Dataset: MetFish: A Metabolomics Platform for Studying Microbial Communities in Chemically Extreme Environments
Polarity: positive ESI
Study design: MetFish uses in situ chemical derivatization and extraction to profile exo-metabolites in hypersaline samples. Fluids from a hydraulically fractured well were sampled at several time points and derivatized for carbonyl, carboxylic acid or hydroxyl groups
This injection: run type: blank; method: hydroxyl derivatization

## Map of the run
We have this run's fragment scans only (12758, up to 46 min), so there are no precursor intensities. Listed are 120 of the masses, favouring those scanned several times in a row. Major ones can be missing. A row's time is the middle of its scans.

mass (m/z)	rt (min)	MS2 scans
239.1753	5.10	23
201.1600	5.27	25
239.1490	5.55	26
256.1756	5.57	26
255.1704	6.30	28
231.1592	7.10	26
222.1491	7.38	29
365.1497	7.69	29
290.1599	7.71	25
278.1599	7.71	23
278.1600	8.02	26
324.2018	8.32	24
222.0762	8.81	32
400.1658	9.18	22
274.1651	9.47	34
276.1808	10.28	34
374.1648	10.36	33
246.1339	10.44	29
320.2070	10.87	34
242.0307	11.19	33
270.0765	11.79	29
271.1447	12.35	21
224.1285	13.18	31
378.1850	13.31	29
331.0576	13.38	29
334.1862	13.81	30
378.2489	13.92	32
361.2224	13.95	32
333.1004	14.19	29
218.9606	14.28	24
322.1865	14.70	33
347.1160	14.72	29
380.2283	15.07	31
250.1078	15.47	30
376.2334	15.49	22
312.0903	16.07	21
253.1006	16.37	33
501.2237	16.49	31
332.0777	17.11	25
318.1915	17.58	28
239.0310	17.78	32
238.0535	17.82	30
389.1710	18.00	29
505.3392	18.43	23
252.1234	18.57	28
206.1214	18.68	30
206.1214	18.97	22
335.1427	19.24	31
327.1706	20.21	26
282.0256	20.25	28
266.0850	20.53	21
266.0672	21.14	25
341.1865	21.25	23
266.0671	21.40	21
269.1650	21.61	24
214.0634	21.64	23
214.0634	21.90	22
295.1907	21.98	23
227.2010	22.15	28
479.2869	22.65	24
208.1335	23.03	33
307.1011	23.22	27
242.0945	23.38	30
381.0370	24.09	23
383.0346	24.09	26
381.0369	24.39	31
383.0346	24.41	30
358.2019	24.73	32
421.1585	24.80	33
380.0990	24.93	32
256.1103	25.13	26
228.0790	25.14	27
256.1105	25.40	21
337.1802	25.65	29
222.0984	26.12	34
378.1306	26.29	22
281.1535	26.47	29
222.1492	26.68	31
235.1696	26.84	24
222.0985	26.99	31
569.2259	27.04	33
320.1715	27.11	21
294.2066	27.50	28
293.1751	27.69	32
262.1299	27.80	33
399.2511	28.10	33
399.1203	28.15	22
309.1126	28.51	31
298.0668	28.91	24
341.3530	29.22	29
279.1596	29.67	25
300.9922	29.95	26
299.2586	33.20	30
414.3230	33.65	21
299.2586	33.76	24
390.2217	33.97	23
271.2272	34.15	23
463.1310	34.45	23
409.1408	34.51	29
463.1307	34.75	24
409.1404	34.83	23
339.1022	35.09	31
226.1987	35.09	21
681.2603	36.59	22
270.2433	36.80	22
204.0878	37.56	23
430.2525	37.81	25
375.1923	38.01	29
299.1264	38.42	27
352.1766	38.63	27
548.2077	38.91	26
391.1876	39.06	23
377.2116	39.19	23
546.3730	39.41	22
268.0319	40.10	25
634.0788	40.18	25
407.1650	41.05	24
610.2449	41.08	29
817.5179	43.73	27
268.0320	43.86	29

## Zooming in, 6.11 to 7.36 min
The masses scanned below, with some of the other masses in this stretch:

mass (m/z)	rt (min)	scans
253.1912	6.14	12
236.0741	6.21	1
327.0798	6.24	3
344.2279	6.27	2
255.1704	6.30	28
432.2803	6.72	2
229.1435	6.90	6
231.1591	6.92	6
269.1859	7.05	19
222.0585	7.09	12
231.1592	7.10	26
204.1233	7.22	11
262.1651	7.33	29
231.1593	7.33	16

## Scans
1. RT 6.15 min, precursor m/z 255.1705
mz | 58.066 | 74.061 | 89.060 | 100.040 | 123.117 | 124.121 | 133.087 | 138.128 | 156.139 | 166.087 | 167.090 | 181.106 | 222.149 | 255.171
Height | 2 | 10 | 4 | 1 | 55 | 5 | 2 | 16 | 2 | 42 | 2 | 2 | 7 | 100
[M+H]+ of C13H22N2O3; best candidate, uncertain: CC1(C)CC(N2C(=O)CCC2=O)CC(C)(C)N1O. Estimated probability 0.50. Likely class: Piperidines.
Fragment ions: 74.061 = C3H8NO+ (loss of C10H15NO2); 123.117 = C9H15+ (loss of C4H8N2O3); 138.128 = C9H16N+ (loss of C4H7NO3); 166.087 = C9H12NO2+ (loss of C4H11NO); 255.171 = precursor
Chance of each structure for C13H22N2O3 [M+H]+: CC1(C)CC(N2C(=O)CCC2=O)CC(C)(C)N1O 50%; CC1(C)CC(NC(=O)C=CC=O)CC(C)(C)N1O 4%; not listed 46%

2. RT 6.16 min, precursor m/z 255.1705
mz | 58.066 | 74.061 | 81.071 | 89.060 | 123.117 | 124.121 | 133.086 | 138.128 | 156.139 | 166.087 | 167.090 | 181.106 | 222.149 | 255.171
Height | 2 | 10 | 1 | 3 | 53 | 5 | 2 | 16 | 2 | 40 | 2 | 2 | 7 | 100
[M+H]+ of C13H22N2O3; best candidate, uncertain: CC1(C)CC(N2C(=O)CCC2=O)CC(C)(C)N1O. Estimated probability 0.50. Likely class: Piperidines.
Fragment ions: 74.061 = C3H8NO+ (loss of C10H15NO2); 123.117 = C9H15+ (loss of C4H8N2O3); 138.128 = C9H16N+ (loss of C4H7NO3); 166.087 = C9H12NO2+ (loss of C4H11NO); 255.171 = precursor
Chance of each structure for C13H22N2O3 [M+H]+: CC1(C)CC(N2C(=O)CCC2=O)CC(C)(C)N1O 50%; CC1(C)CC(NC(=O)C=CC=O)CC(C)(C)N1O 4%; not listed 46%

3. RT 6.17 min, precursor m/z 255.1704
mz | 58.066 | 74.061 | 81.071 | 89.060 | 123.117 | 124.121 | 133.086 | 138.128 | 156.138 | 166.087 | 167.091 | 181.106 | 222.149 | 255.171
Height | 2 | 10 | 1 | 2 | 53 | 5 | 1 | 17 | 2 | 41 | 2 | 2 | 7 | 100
[M+H]+ of C13H22N2O3; best candidate, uncertain: CC1(C)CC(N2C(=O)CCC2=O)CC(C)(C)N1O. Estimated probability 0.50. Likely class: Piperidines.
Fragment ions: 58.066 = C3H8N+ (loss of C10H15NO3); 74.061 = C3H8NO+ (loss of C10H15NO2); 123.117 = C9H15+ (loss of C4H8N2O3); 138.128 = C9H16N+ (loss of C4H7NO3); 166.087 = C9H12NO2+ (loss of C4H11NO); 255.171 = precursor
Chance of each structure for C13H22N2O3 [M+H]+: CC1(C)CC(N2C(=O)CCC2=O)CC(C)(C)N1O 50%; CC1(C)CC(NC(=O)C=CC=O)CC(C)(C)N1O 4%; not listed 46%

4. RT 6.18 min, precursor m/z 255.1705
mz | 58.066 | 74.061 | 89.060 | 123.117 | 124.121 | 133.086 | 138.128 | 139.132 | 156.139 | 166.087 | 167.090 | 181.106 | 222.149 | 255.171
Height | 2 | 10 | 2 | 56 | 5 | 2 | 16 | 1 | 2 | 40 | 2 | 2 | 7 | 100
[M+H]+ of C13H22N2O3; best candidate, uncertain: CC1(C)CC(N2C(=O)CCC2=O)CC(C)(C)N1O. Estimated probability 0.50. Likely class: Piperidines.
Fragment ions: 74.061 = C3H8NO+ (loss of C10H15NO2); 123.117 = C9H15+ (loss of C4H8N2O3); 138.128 = C9H16N+ (loss of C4H7NO3); 166.087 = C9H12NO2+ (loss of C4H11NO); 255.171 = precursor
Chance of each structure for C13H22N2O3 [M+H]+: CC1(C)CC(N2C(=O)CCC2=O)CC(C)(C)N1O 50%; CC1(C)CC(NC(=O)C=CC=O)CC(C)(C)N1O 4%; not listed 46%

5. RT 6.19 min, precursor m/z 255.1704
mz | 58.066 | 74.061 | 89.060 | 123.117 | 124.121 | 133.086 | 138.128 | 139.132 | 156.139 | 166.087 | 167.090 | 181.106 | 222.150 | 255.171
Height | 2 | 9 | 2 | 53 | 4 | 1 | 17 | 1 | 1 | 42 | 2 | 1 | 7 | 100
[M+H]+ of C13H22N2O3; best candidate, uncertain: CC1(C)CC(N2C(=O)CCC2=O)CC(C)(C)N1O. Estimated probability 0.50. Likely class: Piperidines.
Fragment ions: 74.061 = C3H8NO+ (loss of C10H15NO2); 123.117 = C9H15+ (loss of C4H8N2O3); 138.128 = C9H16N+ (loss of C4H7NO3); 166.087 = C9H12NO2+ (loss of C4H11NO); 255.171 = precursor
Chance of each structure for C13H22N2O3 [M+H]+: CC1(C)CC(N2C(=O)CCC2=O)CC(C)(C)N1O 50%; CC1(C)CC(NC(=O)C=CC=O)CC(C)(C)N1O 4%; not listed 46%

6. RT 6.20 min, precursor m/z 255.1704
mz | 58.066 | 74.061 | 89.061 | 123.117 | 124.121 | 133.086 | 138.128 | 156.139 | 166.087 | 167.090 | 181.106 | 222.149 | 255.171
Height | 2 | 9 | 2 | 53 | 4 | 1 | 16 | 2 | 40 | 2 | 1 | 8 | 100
[M+H]+ of C13H22N2O3; best candidate, uncertain: CC1(C)CC(N2C(=O)CCC2=O)CC(C)(C)N1O. Estimated probability 0.50. Likely class: Piperidines.
Fragment ions: 74.061 = C3H8NO+ (loss of C10H15NO2); 123.117 = C9H15+ (loss of C4H8N2O3); 138.128 = C9H16N+ (loss of C4H7NO3); 156.139 = C9H18NO+ (loss of C4H5NO2); 166.087 = C9H12NO2+ (loss of C4H11NO); 255.171 = precursor
Chance of each structure for C13H22N2O3 [M+H]+: CC1(C)CC(N2C(=O)CCC2=O)CC(C)(C)N1O 50%; CC1(C)CC(NC(=O)C=CC=O)CC(C)(C)N1O 4%; not listed 46%

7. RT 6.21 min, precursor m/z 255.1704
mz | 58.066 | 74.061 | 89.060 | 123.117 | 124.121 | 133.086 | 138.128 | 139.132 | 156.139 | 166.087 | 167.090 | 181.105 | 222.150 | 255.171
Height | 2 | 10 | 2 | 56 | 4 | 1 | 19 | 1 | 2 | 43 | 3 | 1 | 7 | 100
[M+H]+ of C13H22N2O3; best candidate, uncertain: CC1(C)CC(N2C(=O)CCC2=O)CC(C)(C)N1O. Estimated probability 0.50. Likely class: Piperidines.
Fragment ions: 74.061 = C3H8NO+ (loss of C10H15NO2); 123.117 = C9H15+ (loss of C4H8N2O3); 138.128 = C9H16N+ (loss of C4H7NO3); 166.087 = C9H12NO2+ (loss of C4H11NO); 255.171 = precursor
Chance of each structure for C13H22N2O3 [M+H]+: CC1(C)CC(N2C(=O)CCC2=O)CC(C)(C)N1O 50%; CC1(C)CC(NC(=O)C=CC=O)CC(C)(C)N1O 4%; not listed 46%

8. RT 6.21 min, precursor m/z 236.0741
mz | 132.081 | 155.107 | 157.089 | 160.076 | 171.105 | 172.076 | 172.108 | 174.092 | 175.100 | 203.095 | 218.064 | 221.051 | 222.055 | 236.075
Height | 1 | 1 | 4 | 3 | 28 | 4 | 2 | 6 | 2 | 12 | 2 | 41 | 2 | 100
[M+H]+ of C12H13NO2S; best candidate, uncertain: 5-(dimethylamino)naphthalene-1-sulfinic acid, CN(C)c1cccc2c(S(=O)O)cccc12. Estimated probability 0.54. Likely class: Naphthalenes.
Fragment ions: 157.089 = C11H11N+•; 160.076 = C10H10NO+ (loss of C2H4OS); 171.105 = C12H13N+•; 172.076 = C11H10NO+ (loss of CH4OS); 174.092 = C11H12NO+ (loss of CH2OS); 203.095 = C12H13NO2+•; 218.064 = C12H12NOS+ (loss of H2O); 221.051 = C11H11NO2S+•; 236.075 = precursor
Chance of each structure for C12H13NO2S [M+H]+: 5-(dimethylamino)naphthalene-1-sulfinic acid, CN(C)c1cccc2c(S(=O)O)cccc12 54%; not listed 46%

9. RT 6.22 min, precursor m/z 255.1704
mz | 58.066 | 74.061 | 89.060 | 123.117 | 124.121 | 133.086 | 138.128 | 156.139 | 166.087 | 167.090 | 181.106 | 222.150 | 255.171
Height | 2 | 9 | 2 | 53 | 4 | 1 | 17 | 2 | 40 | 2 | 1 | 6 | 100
[M+H]+ of C13H22N2O3; best candidate, uncertain: CC1(C)CC(N2C(=O)CCC2=O)CC(C)(C)N1O. Estimated probability 0.50. Likely class: Piperidines.
Fragment ions: 74.061 = C3H8NO+ (loss of C10H15NO2); 123.117 = C9H15+ (loss of C4H8N2O3); 138.128 = C9H16N+ (loss of C4H7NO3); 156.139 = C9H18NO+ (loss of C4H5NO2); 166.087 = C9H12NO2+ (loss of C4H11NO); 255.171 = precursor
Chance of each structure for C13H22N2O3 [M+H]+: CC1(C)CC(N2C(=O)CCC2=O)CC(C)(C)N1O 50%; CC1(C)CC(NC(=O)C=CC=O)CC(C)(C)N1O 4%; not listed 46%

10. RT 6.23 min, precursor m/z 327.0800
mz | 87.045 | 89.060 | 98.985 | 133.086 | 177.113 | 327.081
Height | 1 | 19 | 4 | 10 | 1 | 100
By mass alone: 89.060 C4H9O2+. Ranked ion formulas (unconfirmed): C11H16N2NaO8+ 0.47. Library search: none.

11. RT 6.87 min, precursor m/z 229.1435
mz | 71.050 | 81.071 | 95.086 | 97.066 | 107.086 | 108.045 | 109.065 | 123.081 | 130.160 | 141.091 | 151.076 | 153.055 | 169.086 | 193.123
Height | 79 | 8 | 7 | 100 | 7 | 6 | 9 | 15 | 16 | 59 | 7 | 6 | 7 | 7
The ion is C12H21O4+. Estimated probability 1.00.
Fragment ions: 71.050 = C4H7O+ (loss of C8H14O3); 81.071 = C6H9+ (loss of C6H12O4); 95.086 = C7H11+ (loss of C5H10O4); 97.066 = C6H9O+ (loss of C6H12O3); 107.086 = C8H11+ (loss of C4H10O4); 109.065 = C7H9O+ (loss of C5H12O3); 123.081 = C8H11O+ (loss of C4H10O3); 141.091 = C8H13O2+ (loss of C4H8O2); 151.076 = C9H11O2+; 169.086 = C9H13O3+ (loss of C3H8O); 193.123 = C12H17O2+ (loss of 2 H2O)

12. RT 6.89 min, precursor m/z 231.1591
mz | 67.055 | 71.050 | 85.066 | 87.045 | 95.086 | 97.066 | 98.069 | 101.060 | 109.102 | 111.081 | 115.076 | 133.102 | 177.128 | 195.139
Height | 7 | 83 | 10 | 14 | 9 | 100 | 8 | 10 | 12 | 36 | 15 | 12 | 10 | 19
Likely formula C12H22O4 ([M+H]+, ion C12H23O4+). Estimated probability 0.95.
Fragment ions: 67.055 = C5H7+ (loss of C7H16O4); 71.050 = C4H7O+ (loss of C8H16O3); 85.066 = C5H9O+ (loss of C7H14O3); 87.045 = C4H7O2+ (loss of C8H16O2); 95.086 = C7H11+ (loss of C5H12O4); 97.066 = C6H9O+ (loss of C6H14O3); 101.060 = C5H9O2+ (loss of C7H14O2); 109.102 = C8H13+ (loss of C4H10O4); 111.081 = C7H11O+ (loss of C5H12O3); 115.076 = C6H11O2+ (loss of C6H12O2); 133.102 = C10H13+; 177.128 = C12H17O+ (loss of 3 H2O); 195.139 = C12H19O2+ (loss of 2 H2O)

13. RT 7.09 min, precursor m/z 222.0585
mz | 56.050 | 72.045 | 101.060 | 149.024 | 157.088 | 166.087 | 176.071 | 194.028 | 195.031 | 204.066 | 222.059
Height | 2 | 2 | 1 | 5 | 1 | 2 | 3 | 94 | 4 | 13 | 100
Ion formula probably C11H12NO2S+. Estimated probability 0.66.
Fragment ions: 194.028 = C9H8NO2S+ (loss of C2H4); 222.059 = precursor

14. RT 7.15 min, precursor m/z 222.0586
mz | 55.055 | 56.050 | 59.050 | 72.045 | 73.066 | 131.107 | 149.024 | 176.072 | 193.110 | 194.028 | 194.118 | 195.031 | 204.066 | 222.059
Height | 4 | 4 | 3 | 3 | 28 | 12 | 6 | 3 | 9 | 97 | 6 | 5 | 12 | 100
C11H12NO2S+ fits the precursor's mass; [M+H]+ of C11H11NO2S. Structure not assigned.
Fragment ions: 194.028 = C9H8NO2S+ (loss of C2H4); 222.059 = precursor

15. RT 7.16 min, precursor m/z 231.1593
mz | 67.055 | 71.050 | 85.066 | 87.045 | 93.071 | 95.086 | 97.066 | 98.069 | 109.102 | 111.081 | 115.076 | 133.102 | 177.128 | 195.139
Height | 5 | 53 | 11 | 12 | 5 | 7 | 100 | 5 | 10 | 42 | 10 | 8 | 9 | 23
Likely formula C12H22O4 ([M+H]+, ion C12H23O4+). Estimated probability 0.97.
Fragment ions: 67.055 = C5H7+ (loss of C7H16O4); 71.050 = C4H7O+ (loss of C8H16O3); 85.066 = C5H9O+ (loss of C7H14O3); 87.045 = C4H7O2+ (loss of C8H16O2); 93.071 = C7H9+; 95.086 = C7H11+ (loss of C5H12O4); 97.066 = C6H9O+ (loss of C6H14O3); 109.102 = C8H13+ (loss of C4H10O4); 111.081 = C7H11O+ (loss of C5H12O3); 115.076 = C6H11O2+ (loss of C6H12O2); 133.102 = C10H13+; 177.128 = C12H17O+ (loss of 3 H2O); 195.139 = C12H19O2+ (loss of 2 H2O)

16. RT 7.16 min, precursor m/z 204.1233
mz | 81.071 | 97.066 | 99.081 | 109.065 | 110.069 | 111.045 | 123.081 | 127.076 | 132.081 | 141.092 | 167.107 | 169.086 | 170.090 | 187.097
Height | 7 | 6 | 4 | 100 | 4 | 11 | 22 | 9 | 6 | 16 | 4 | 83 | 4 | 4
The ion is C9H18NO4+. Estimated probability 1.00. Likely class: Lactones.
Fragment ions: 81.071 = C6H9+ (loss of C3H9NO4); 97.066 = C6H9O+ (loss of C3H9NO3); 99.081 = C6H11O+ (loss of C3H7NO3); 109.065 = C7H9O+; 111.045 = C6H7O2+; 123.081 = C8H11O+; 127.076 = C7H11O2+ (loss of C2H7NO2); 141.092 = C8H13O2+ (loss of CH5NO2); 169.086 = C9H13O3+ (loss of H2O + NH3); 187.097 = C9H15O4+ (loss of NH3)

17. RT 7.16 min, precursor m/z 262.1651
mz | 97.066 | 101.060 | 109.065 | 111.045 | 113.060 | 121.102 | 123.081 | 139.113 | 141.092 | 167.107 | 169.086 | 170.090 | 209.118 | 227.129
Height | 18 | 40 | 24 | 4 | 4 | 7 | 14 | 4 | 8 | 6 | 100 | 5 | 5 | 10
Likely formula C12H20O5 ([M+NH4]+, ion C12H24NO5+). Estimated probability 0.96.
Fragment ions: 97.066 = C6H9O+ (loss of C6H15NO4); 101.060 = C5H9O2+ (loss of C7H15NO3); 109.065 = C7H9O+; 111.045 = C6H7O2+; 121.102 = C9H13+; 123.081 = C8H11O+; 141.092 = C8H13O2+ (loss of C4H11NO3); 167.107 = C10H15O2+; 169.086 = C9H13O3+; 209.118 = C12H17O3+ (loss of 2 H2O + NH3); 227.129 = C12H19O4+ (loss of H2O + NH3)

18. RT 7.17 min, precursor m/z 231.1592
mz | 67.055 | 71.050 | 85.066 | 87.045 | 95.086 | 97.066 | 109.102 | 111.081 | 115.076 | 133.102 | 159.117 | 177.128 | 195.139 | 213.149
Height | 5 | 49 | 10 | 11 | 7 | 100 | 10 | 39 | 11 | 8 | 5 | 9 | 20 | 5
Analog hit: 12-Hydroxy lauric acid | O=C(O)CCCCCCCCCCCO | [M+H]+ | delta +13.9793 | +O -H2. Formula C12H22O4, [M+H]+. Treat the relationship as a lead only.
Fragment ions: 67.055 = C5H7+ (loss of C7H16O4); 71.050 = C4H7O+ (loss of C8H16O3); 85.066 = C5H9O+ (loss of C7H14O3); 87.045 = C4H7O2+ (loss of C8H16O2); 95.086 = C7H11+ (loss of C5H12O4); 97.066 = C6H9O+ (loss of C6H14O3); 109.102 = C8H13+ (loss of C4H10O4); 111.081 = C7H11O+ (loss of C5H12O3); 115.076 = C6H11O2+ (loss of C6H12O2); 159.117 = C12H15+; 177.128 = C12H17O+ (loss of 3 H2O); 195.139 = C12H19O2+ (loss of 2 H2O)

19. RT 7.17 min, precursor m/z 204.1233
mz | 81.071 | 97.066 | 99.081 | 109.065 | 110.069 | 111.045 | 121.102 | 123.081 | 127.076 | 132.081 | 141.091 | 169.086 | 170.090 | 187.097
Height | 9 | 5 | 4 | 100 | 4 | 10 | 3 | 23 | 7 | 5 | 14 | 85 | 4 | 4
The ion is C9H18NO4+. Estimated probability 1.00. Likely class: Lactones.
Fragment ions: 81.071 = C6H9+ (loss of C3H9NO4); 97.066 = C6H9O+ (loss of C3H9NO3); 99.081 = C6H11O+ (loss of C3H7NO3); 109.065 = C7H9O+; 111.045 = C6H7O2+; 123.081 = C8H11O+; 127.076 = C7H11O2+ (loss of C2H7NO2); 141.091 = C8H13O2+ (loss of CH5NO2); 169.086 = C9H13O3+ (loss of H2O + NH3); 187.097 = C9H15O4+ (loss of NH3)

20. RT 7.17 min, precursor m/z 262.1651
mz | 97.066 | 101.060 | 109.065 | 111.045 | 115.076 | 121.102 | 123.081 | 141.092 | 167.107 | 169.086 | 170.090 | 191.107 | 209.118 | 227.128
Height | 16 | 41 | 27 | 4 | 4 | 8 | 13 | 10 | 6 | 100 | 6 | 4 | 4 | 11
Likely formula C12H20O5 ([M+NH4]+, ion C12H24NO5+). Estimated probability 0.96.
Fragment ions: 97.066 = C6H9O+ (loss of C6H15NO4); 101.060 = C5H9O2+ (loss of C7H15NO3); 109.065 = C7H9O+; 121.102 = C9H13+; 123.081 = C8H11O+; 141.092 = C8H13O2+ (loss of C4H11NO3); 167.107 = C10H15O2+; 169.086 = C9H13O3+; 191.107 = C12H15O2+; 209.118 = C12H17O3+ (loss of 2 H2O + NH3); 227.128 = C12H19O4+ (loss of H2O + NH3)

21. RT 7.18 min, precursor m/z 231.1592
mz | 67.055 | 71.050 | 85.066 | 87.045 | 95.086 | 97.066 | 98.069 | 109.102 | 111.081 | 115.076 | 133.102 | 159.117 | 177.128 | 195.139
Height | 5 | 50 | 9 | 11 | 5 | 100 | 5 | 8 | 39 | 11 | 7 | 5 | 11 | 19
Likely formula C12H22O4 ([M+H]+, ion C12H23O4+). Estimated probability 0.97.
Fragment ions: 67.055 = C5H7+ (loss of C7H16O4); 71.050 = C4H7O+ (loss of C8H16O3); 85.066 = C5H9O+ (loss of C7H14O3); 87.045 = C4H7O2+ (loss of C8H16O2); 95.086 = C7H11+ (loss of C5H12O4); 97.066 = C6H9O+ (loss of C6H14O3); 109.102 = C8H13+ (loss of C4H10O4); 111.081 = C7H11O+ (loss of C5H12O3); 115.076 = C6H11O2+ (loss of C6H12O2); 133.102 = C10H13+; 159.117 = C12H15+; 177.128 = C12H17O+ (loss of 3 H2O); 195.139 = C12H19O2+ (loss of 2 H2O)

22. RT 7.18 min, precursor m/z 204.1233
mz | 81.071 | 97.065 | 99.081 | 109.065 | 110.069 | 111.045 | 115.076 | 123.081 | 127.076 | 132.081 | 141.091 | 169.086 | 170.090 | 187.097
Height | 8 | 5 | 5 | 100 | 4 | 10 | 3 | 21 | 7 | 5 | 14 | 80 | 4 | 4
The ion is C9H18NO4+. Estimated probability 1.00. Likely class: Lactones.
Fragment ions: 81.071 = C6H9+ (loss of C3H9NO4); 97.065 = C6H9O+ (loss of C3H9NO3); 99.081 = C6H11O+ (loss of C3H7NO3); 109.065 = C7H9O+; 111.045 = C6H7O2+; 123.081 = C8H11O+; 127.076 = C7H11O2+ (loss of C2H7NO2); 141.091 = C8H13O2+ (loss of CH5NO2); 169.086 = C9H13O3+ (loss of H2O + NH3)

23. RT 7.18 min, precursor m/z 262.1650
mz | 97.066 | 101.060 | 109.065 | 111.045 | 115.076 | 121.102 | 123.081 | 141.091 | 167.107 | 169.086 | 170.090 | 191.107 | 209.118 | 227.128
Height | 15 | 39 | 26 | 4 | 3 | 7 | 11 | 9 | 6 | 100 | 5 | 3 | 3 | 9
Likely formula C12H20O5 ([M+NH4]+, ion C12H24NO5+). Estimated probability 0.96.
Fragment ions: 97.066 = C6H9O+ (loss of C6H15NO4); 101.060 = C5H9O2+ (loss of C7H15NO3); 109.065 = C7H9O+; 111.045 = C6H7O2+; 121.102 = C9H13+; 123.081 = C8H11O+; 141.091 = C8H13O2+ (loss of C4H11NO3); 167.107 = C10H15O2+; 169.086 = C9H13O3+; 227.128 = C12H19O4+ (loss of H2O + NH3)

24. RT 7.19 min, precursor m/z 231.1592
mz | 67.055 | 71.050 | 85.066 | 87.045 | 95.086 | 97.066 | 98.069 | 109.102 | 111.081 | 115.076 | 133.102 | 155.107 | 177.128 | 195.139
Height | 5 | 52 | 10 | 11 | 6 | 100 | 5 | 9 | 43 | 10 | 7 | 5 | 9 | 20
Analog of 12-Hydroxy lauric acid (O=C(O)CCCCCCCCCCCO); mass difference +13.9793, +O -H2. Likely C12H22O4, observed as [M+H]+. The scaffold is a hypothesis.
Fragment ions: 67.055 = C5H7+ (loss of C7H16O4); 71.050 = C4H7O+ (loss of C8H16O3); 85.066 = C5H9O+ (loss of C7H14O3); 87.045 = C4H7O2+ (loss of C8H16O2); 95.086 = C7H11+ (loss of C5H12O4); 97.066 = C6H9O+ (loss of C6H14O3); 109.102 = C8H13+ (loss of C4H10O4); 111.081 = C7H11O+ (loss of C5H12O3); 115.076 = C6H11O2+ (loss of C6H12O2); 177.128 = C12H17O+ (loss of 3 H2O); 195.139 = C12H19O2+ (loss of 2 H2O)

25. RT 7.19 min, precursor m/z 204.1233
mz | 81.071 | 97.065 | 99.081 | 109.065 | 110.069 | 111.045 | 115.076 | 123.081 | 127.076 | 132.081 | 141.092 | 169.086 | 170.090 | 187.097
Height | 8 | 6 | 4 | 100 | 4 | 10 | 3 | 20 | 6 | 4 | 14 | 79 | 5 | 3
The ion is C9H18NO4+. Estimated probability 1.00. Likely class: Lactones.
Fragment ions: 81.071 = C6H9+ (loss of C3H9NO4); 97.065 = C6H9O+ (loss of C3H9NO3); 99.081 = C6H11O+ (loss of C3H7NO3); 109.065 = C7H9O+; 111.045 = C6H7O2+; 123.081 = C8H11O+; 127.076 = C7H11O2+ (loss of C2H7NO2); 141.092 = C8H13O2+ (loss of CH5NO2); 169.086 = C9H13O3+ (loss of H2O + NH3)

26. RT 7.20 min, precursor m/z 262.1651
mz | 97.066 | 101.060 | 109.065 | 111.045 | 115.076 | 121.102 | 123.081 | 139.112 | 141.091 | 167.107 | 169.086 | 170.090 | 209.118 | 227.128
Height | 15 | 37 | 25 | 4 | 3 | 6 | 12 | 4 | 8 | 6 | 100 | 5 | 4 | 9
Likely formula C12H20O5 ([M+NH4]+, ion C12H24NO5+). Estimated probability 0.96.
Fragment ions: 97.066 = C6H9O+ (loss of C6H15NO4); 101.060 = C5H9O2+ (loss of C7H15NO3); 109.065 = C7H9O+; 111.045 = C6H7O2+; 121.102 = C9H13+; 123.081 = C8H11O+; 141.091 = C8H13O2+ (loss of C4H11NO3); 167.107 = C10H15O2+; 169.086 = C9H13O3+; 227.128 = C12H19O4+ (loss of H2O + NH3)

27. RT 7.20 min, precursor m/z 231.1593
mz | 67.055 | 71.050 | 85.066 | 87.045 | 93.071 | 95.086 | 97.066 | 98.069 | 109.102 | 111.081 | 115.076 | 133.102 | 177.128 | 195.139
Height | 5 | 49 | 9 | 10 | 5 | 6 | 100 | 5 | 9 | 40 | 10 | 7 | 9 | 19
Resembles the [M+H]+ spectrum of 12-Hydroxy lauric acid (O=C(O)CCCCCCCCCCCO, m/z 217.1798); the precursor differs by +O -H2. That gives C12H22O4 ([M+H]+). The scaffold is a hypothesis.
Fragment ions: 67.055 = C5H7+ (loss of C7H16O4); 71.050 = C4H7O+ (loss of C8H16O3); 85.066 = C5H9O+ (loss of C7H14O3); 87.045 = C4H7O2+ (loss of C8H16O2); 93.071 = C7H9+; 95.086 = C7H11+ (loss of C5H12O4); 97.066 = C6H9O+ (loss of C6H14O3); 109.102 = C8H13+ (loss of C4H10O4); 111.081 = C7H11O+ (loss of C5H12O3); 115.076 = C6H11O2+ (loss of C6H12O2); 177.128 = C12H17O+ (loss of 3 H2O); 195.139 = C12H19O2+ (loss of 2 H2O)

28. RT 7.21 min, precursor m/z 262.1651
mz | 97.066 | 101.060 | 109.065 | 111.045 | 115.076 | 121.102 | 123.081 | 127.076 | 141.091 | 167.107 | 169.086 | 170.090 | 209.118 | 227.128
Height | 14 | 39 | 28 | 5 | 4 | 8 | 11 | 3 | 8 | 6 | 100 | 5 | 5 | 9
Likely formula C12H20O5 ([M+NH4]+, ion C12H24NO5+). Estimated probability 0.96.
Fragment ions: 97.066 = C6H9O+ (loss of C6H15NO4); 101.060 = C5H9O2+ (loss of C7H15NO3); 109.065 = C7H9O+; 111.045 = C6H7O2+; 121.102 = C9H13+; 123.081 = C8H11O+; 141.091 = C8H13O2+ (loss of C4H11NO3); 167.107 = C10H15O2+; 169.086 = C9H13O3+; 209.118 = C12H17O3+ (loss of 2 H2O + NH3); 227.128 = C12H19O4+ (loss of H2O + NH3)

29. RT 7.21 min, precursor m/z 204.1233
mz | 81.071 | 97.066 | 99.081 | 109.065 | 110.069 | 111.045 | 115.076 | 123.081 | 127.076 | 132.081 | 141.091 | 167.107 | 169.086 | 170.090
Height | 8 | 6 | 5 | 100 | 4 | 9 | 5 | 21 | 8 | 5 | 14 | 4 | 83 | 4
The ion is C9H18NO4+. Estimated probability 1.00. Likely class: Lactones.
Fragment ions: 81.071 = C6H9+ (loss of C3H9NO4); 97.066 = C6H9O+ (loss of C3H9NO3); 99.081 = C6H11O+ (loss of C3H7NO3); 109.065 = C7H9O+; 111.045 = C6H7O2+; 115.076 = C6H11O2+ (loss of C3H7NO2); 123.081 = C8H11O+; 127.076 = C7H11O2+ (loss of C2H7NO2); 141.091 = C8H13O2+ (loss of CH5NO2); 169.086 = C9H13O3+ (loss of H2O + NH3)

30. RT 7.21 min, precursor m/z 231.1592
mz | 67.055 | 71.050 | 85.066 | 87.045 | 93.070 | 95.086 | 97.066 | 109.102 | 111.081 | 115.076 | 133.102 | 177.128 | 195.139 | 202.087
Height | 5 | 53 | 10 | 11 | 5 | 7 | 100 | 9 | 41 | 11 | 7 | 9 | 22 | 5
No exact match. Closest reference: 12-Hydroxy lauric acid, O=C(O)CCCCCCCCCCCO ([M+H]+ 217.1798), shifted by +13.9793 (+O -H2). Ion C12H23O4+, neutral C12H22O4. Treat the relationship as a lead only.
Fragment ions: 67.055 = C5H7+ (loss of C7H16O4); 71.050 = C4H7O+ (loss of C8H16O3); 85.066 = C5H9O+ (loss of C7H14O3); 87.045 = C4H7O2+ (loss of C8H16O2); 93.070 = C7H9+; 95.086 = C7H11+ (loss of C5H12O4); 97.066 = C6H9O+ (loss of C6H14O3); 109.102 = C8H13+ (loss of C4H10O4); 111.081 = C7H11O+ (loss of C5H12O3); 115.076 = C6H11O2+ (loss of C6H12O2); 177.128 = C12H17O+ (loss of 3 H2O); 195.139 = C12H19O2+ (loss of 2 H2O)

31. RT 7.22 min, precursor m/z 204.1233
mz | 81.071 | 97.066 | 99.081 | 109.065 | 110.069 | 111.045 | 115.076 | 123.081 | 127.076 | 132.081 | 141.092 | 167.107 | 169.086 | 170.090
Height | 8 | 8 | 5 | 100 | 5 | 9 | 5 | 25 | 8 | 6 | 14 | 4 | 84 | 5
The ion is C9H18NO4+. Estimated probability 1.00. Likely class: Lactones.
Fragment ions: 81.071 = C6H9+ (loss of C3H9NO4); 97.066 = C6H9O+ (loss of C3H9NO3); 99.081 = C6H11O+ (loss of C3H7NO3); 109.065 = C7H9O+; 111.045 = C6H7O2+; 115.076 = C6H11O2+ (loss of C3H7NO2); 123.081 = C8H11O+; 127.076 = C7H11O2+ (loss of C2H7NO2); 141.092 = C8H13O2+ (loss of CH5NO2); 169.086 = C9H13O3+ (loss of H2O + NH3)

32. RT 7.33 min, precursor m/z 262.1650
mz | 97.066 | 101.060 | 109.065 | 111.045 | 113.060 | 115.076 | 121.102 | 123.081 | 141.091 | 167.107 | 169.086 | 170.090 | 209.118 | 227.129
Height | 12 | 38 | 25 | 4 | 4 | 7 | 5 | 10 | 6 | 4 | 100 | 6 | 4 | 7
Likely formula C12H20O5 ([M+NH4]+, ion C12H24NO5+). Estimated probability 0.96.
Fragment ions: 97.066 = C6H9O+ (loss of C6H15NO4); 101.060 = C5H9O2+ (loss of C7H15NO3); 109.065 = C7H9O+; 115.076 = C6H11O2+ (loss of C6H13NO3); 121.102 = C9H13+; 123.081 = C8H11O+; 141.091 = C8H13O2+ (loss of C4H11NO3); 167.107 = C10H15O2+; 169.086 = C9H13O3+; 227.129 = C12H19O4+ (loss of H2O + NH3)

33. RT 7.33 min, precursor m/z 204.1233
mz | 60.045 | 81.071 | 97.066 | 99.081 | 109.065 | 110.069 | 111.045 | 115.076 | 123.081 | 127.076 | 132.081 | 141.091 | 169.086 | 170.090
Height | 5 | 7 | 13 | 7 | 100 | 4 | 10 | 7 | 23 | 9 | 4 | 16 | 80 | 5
The ion is C9H18NO4+. Estimated probability 1.00. Likely class: Lactones.
Fragment ions: 81.071 = C6H9+ (loss of C3H9NO4); 97.066 = C6H9O+ (loss of C3H9NO3); 99.081 = C6H11O+ (loss of C3H7NO3); 109.065 = C7H9O+; 111.045 = C6H7O2+; 115.076 = C6H11O2+ (loss of C3H7NO2); 123.081 = C8H11O+; 127.076 = C7H11O2+ (loss of C2H7NO2); 141.091 = C8H13O2+ (loss of CH5NO2); 169.086 = C9H13O3+ (loss of H2O + NH3)

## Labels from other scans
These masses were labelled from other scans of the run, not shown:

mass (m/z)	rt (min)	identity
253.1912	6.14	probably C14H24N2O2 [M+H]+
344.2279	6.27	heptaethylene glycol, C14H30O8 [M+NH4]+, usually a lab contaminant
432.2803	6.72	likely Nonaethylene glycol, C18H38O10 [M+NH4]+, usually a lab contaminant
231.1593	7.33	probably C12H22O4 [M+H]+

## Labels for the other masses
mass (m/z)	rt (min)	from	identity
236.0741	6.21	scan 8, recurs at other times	tentatively 5-(dimethylamino)naphthalene-1-sulfinic acid, C12H13NO2S [M+H]+ (perhaps background, or a peak's tail)
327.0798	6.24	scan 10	not assigned
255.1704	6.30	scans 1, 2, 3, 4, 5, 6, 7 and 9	tentatively CC1(C)CC(N2C(=O)CCC2=O)CC(C)(C)N1O, C13H22N2O3 [M+H]+
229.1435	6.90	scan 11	C12H21O4+
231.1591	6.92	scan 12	probably C12H22O4 [M+H]+
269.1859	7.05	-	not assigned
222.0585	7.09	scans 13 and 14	probably C11H11NO2S [M+H]+
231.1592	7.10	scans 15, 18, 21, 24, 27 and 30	probably C12H22O4 [M+H]+
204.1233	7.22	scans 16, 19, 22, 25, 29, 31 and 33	C9H18NO4+
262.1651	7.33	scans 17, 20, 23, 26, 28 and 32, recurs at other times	probably C12H20O5 [M+NH4]+ (perhaps background, or a peak's tail)